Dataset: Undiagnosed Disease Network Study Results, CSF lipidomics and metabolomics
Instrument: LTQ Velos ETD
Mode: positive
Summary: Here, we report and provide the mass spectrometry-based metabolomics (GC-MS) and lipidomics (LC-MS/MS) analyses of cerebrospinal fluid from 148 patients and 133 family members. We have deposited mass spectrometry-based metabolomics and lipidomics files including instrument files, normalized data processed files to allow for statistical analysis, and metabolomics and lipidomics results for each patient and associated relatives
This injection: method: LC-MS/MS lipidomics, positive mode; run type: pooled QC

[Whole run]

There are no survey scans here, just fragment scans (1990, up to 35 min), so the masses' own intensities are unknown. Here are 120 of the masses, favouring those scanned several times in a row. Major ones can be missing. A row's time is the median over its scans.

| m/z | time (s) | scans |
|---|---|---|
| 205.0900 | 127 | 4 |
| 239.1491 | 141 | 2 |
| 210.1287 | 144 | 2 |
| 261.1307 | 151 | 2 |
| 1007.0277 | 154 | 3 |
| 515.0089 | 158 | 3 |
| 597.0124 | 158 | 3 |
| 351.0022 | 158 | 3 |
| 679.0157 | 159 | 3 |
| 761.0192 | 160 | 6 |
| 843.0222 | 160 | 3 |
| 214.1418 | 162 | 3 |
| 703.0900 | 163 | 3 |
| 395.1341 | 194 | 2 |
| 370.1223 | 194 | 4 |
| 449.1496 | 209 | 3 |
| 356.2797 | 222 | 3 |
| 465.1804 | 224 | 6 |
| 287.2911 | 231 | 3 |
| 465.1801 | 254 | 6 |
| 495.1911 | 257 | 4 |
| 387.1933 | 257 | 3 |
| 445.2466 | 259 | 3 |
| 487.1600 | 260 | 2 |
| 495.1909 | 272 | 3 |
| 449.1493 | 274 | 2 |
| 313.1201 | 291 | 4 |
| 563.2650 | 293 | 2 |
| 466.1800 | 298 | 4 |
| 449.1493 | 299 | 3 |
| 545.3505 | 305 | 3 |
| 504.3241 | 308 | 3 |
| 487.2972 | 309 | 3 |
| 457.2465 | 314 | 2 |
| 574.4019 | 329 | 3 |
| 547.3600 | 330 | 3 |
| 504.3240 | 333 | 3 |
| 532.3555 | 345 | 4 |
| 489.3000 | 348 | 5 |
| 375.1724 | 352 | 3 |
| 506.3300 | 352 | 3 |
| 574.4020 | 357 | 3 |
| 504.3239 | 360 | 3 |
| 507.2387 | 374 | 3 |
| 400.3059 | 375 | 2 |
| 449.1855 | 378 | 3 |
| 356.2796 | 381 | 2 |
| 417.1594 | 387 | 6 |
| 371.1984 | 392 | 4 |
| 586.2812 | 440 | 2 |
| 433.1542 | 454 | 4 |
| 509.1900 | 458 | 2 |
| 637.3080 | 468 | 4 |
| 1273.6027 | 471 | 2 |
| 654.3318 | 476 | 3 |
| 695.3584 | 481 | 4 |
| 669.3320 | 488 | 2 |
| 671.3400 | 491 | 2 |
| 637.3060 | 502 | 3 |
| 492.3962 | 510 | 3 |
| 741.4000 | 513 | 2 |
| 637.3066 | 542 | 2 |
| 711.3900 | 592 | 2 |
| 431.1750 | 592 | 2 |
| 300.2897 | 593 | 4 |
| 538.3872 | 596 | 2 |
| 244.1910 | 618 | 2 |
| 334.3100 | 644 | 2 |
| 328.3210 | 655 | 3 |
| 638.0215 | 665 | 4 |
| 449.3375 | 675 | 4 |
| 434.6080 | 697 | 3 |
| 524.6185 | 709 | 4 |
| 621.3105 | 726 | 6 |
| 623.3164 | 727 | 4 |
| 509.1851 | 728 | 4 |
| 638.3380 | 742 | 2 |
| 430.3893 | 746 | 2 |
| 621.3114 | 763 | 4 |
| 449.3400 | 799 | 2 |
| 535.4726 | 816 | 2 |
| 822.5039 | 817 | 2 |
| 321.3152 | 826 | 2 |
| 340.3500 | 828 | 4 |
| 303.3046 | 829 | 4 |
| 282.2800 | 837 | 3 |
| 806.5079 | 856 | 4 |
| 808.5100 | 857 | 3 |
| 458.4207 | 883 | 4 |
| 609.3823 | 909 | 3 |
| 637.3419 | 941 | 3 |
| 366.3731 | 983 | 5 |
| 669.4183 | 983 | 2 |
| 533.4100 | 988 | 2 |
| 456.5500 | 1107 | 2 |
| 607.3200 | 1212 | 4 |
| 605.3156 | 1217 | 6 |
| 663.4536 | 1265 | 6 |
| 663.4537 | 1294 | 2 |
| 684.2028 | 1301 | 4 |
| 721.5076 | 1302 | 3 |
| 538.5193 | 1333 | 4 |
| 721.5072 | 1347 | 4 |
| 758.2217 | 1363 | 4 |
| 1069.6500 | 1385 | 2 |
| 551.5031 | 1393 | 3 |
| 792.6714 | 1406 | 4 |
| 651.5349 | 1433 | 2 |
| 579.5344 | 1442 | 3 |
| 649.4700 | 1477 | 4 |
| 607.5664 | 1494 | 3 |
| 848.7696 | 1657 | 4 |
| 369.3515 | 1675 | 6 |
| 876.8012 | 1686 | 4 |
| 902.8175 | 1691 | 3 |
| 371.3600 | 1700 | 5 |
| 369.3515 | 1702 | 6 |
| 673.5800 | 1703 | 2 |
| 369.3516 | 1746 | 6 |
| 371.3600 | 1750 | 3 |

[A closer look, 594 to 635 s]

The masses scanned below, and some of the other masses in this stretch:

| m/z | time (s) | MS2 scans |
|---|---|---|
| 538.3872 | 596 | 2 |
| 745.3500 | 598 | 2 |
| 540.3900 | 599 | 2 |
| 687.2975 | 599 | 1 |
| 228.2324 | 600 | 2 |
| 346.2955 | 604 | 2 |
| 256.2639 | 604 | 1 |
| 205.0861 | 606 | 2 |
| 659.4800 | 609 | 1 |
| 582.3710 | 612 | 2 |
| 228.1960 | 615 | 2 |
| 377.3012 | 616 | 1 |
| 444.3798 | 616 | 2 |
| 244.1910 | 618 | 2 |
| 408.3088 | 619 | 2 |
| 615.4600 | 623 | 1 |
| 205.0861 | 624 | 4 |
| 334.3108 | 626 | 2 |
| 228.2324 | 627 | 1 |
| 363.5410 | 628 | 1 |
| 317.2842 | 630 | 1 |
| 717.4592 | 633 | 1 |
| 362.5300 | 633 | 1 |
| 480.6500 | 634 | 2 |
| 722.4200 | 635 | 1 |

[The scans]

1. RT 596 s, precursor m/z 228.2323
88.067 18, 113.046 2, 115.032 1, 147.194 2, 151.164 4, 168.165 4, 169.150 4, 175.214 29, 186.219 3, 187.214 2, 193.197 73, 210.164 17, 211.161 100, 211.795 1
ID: Tentative composition C14H30NO+. A better scan would help confirm this.

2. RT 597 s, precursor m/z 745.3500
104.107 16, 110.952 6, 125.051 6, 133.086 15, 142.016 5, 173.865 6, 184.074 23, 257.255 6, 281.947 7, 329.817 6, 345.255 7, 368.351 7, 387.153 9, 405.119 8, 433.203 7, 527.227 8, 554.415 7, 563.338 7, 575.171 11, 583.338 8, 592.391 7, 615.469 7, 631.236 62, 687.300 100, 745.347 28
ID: Small ions: 133.086 C6H13O3+, 104.107 C5H14NO+. Possible markers: 104.107 (choline). Formula: undetermined. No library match.

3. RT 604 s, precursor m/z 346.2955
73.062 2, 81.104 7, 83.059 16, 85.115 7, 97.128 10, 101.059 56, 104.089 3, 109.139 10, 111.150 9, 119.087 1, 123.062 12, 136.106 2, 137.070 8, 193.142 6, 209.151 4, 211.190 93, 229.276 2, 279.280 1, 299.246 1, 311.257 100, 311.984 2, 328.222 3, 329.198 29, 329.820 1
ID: Tentative composition C19H40NO4+.

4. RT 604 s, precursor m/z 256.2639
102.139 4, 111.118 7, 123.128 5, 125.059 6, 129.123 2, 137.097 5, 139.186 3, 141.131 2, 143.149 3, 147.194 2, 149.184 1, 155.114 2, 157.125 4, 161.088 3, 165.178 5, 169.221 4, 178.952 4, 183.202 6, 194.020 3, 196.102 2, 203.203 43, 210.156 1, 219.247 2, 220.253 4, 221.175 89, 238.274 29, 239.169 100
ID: Tentative composition C16H34NO+. A better scan would help confirm this.

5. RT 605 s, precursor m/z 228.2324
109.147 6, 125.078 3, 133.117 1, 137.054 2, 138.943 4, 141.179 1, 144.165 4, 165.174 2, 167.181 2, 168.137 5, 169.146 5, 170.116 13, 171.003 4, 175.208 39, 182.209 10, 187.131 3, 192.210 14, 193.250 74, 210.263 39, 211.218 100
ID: Tentative composition C14H30NO+. A better scan would help confirm this. Much of the strong signal is not assigned to this ion.

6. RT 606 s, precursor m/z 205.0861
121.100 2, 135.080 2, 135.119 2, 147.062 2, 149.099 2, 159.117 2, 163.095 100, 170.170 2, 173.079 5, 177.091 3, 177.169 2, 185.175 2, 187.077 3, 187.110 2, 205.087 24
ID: Tentative composition C12H13O3+. A better scan would help confirm this. Much of the strong signal is not assigned to this ion.

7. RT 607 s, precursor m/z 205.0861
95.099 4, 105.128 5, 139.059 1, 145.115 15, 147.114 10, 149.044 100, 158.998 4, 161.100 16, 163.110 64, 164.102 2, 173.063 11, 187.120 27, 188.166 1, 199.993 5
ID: Tentative composition C12H13O3+. A better scan would help confirm this. Much of the strong signal is not assigned to this ion.

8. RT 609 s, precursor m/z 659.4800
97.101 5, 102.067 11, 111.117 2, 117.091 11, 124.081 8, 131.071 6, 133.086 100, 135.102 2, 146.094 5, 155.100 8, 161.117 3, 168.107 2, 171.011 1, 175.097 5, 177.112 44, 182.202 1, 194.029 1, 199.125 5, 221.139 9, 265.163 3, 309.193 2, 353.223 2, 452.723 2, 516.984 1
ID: Small ions: 133.086 C6H13O3+, 131.071 C6H11O3+, 117.091 C6H13O2+, 97.101 C7H13+. Possible markers: 133.086 (polyethylene glycol unit). Formula: undetermined. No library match.

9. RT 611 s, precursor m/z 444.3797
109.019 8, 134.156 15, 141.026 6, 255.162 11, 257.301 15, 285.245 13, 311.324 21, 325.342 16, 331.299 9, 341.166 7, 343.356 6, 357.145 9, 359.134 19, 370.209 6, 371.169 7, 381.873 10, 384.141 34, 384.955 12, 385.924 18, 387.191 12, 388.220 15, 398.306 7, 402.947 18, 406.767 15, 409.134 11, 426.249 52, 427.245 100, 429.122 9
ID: Likely siloxane background ion. A better scan would help confirm this. (p = 0.93)

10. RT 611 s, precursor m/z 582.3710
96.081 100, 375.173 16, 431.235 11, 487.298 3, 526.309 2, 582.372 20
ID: Small ions: 96.081 C6H10N+. Formula candidates: C35H53NO4P+ 0.23. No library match.

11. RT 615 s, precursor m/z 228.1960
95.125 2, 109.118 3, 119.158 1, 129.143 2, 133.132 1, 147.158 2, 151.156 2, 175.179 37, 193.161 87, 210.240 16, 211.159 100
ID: Tentative composition C13H26NO2+. Much of the strong signal is not assigned to this ion.

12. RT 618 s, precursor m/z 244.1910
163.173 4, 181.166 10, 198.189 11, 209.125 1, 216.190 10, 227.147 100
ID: Tentative composition C13H26NO3+. A better scan would help confirm this. Much of the strong signal is not assigned to this ion.

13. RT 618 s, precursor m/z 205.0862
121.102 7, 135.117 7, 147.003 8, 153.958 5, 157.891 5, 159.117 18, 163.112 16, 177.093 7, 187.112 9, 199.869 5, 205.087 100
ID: Tentative composition C12H13O3+. A better scan would help confirm this.

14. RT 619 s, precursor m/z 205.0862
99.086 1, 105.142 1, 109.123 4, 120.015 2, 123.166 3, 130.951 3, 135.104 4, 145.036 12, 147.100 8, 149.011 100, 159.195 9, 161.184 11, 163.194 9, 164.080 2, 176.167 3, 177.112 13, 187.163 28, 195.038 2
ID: Tentative composition C12H13O3+. A better scan would help confirm this. Much of the strong signal is not assigned to this ion.

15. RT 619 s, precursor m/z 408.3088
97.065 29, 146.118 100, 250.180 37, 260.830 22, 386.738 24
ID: Small ions: 146.118 C7H16NO2+, 97.065 C6H9O+. Formula: undetermined. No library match.

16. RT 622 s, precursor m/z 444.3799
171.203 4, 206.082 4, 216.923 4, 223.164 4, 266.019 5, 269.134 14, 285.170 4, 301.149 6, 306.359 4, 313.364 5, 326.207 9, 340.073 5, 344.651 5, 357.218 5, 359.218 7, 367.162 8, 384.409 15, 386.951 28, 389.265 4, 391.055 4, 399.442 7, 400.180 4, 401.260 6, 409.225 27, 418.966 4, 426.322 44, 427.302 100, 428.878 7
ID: Likely siloxane background ion. A better scan would help confirm this. (p = 0.93)

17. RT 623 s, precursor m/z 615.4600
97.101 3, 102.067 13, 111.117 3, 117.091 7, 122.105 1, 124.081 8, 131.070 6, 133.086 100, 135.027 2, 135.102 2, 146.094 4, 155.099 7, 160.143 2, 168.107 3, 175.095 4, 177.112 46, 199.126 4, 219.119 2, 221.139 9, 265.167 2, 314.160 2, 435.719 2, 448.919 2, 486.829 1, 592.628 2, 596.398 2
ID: Small ions: 133.086 C6H13O3+, 131.070 C6H11O3+, 117.091 C6H13O2+. Possible markers: 133.086 (polyethylene glycol unit). Formula: undetermined. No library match.

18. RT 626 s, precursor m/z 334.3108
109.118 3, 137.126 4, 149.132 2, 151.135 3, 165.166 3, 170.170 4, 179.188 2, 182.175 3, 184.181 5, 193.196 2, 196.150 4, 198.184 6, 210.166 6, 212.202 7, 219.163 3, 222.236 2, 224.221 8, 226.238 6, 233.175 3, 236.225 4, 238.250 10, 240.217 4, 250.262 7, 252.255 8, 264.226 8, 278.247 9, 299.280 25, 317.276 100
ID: The ion is C22H40NO+. A better scan would help confirm this. Much of the strong signal is not assigned to this ion.

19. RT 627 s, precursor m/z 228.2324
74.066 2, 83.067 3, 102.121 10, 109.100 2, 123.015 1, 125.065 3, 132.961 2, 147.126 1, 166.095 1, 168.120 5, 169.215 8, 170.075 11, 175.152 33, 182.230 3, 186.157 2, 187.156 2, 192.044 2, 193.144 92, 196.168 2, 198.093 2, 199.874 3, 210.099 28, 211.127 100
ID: Tentative composition C14H30NO+. A better scan would help confirm this. Much of the strong signal is not assigned to this ion.

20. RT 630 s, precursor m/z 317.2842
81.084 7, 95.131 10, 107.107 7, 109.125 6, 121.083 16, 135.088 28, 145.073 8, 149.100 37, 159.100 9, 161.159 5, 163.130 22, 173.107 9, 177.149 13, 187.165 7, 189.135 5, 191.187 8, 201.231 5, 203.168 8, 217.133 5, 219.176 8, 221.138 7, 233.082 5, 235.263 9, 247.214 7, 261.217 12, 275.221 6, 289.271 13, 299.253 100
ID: Tentative composition C22H37O+. A better scan would help confirm this. Much of the strong signal is not assigned to this ion.

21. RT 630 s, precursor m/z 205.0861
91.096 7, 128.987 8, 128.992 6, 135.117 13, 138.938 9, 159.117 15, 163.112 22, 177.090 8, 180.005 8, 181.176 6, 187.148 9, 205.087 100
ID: Tentative composition C12H13O3+. A better scan would help confirm this.

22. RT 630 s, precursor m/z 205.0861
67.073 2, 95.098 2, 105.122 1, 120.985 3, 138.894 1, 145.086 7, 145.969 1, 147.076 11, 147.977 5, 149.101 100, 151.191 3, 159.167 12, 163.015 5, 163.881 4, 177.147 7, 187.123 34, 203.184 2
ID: Tentative composition C12H13O3+. A better scan would help confirm this. Much of the strong signal is not assigned to this ion.

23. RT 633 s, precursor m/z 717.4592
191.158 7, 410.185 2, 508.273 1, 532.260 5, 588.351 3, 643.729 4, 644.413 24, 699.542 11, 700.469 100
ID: Tentative composition C42H61N4O6+. A better scan would help confirm this. Much of the strong signal is not assigned to this ion.

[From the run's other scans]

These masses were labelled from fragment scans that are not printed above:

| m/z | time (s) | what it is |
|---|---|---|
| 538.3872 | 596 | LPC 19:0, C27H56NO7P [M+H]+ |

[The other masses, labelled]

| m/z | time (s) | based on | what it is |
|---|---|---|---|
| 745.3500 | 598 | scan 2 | unknown |
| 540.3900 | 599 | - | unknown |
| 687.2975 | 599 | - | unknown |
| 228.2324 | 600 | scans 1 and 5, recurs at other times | tentatively C14H30NO+ (perhaps background, or a peak's tail) |
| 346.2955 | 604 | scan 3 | tentatively C19H40NO4+ |
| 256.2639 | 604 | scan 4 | tentatively C16H34NO+ |
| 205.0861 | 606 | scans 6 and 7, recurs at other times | tentatively C12H13O3+ (the spectrum may be mixed) (perhaps background, or a peak's tail) |
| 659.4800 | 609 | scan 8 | unknown |
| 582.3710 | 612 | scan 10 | unknown |
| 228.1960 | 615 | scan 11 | tentatively C13H26NO2+ (the spectrum may be mixed) |
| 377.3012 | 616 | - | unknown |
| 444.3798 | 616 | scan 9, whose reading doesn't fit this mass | unknown |
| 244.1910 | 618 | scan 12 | tentatively C13H26NO3+ (the spectrum may be mixed) |
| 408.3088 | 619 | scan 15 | unknown |
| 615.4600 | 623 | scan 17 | unknown |
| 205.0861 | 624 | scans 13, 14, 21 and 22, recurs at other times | tentatively C12H13O3+ (perhaps background, or a peak's tail) |
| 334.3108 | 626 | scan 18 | probably C22H40NO+ (the spectrum may be mixed) |
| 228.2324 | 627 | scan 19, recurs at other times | tentatively C14H30NO+ (the spectrum may be mixed) (perhaps background, or a peak's tail) |
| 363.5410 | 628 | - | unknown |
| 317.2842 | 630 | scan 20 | tentatively C22H37O+ (the spectrum may be mixed) |
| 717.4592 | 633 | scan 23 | tentatively C42H61N4O6+ (the spectrum may be mixed) |
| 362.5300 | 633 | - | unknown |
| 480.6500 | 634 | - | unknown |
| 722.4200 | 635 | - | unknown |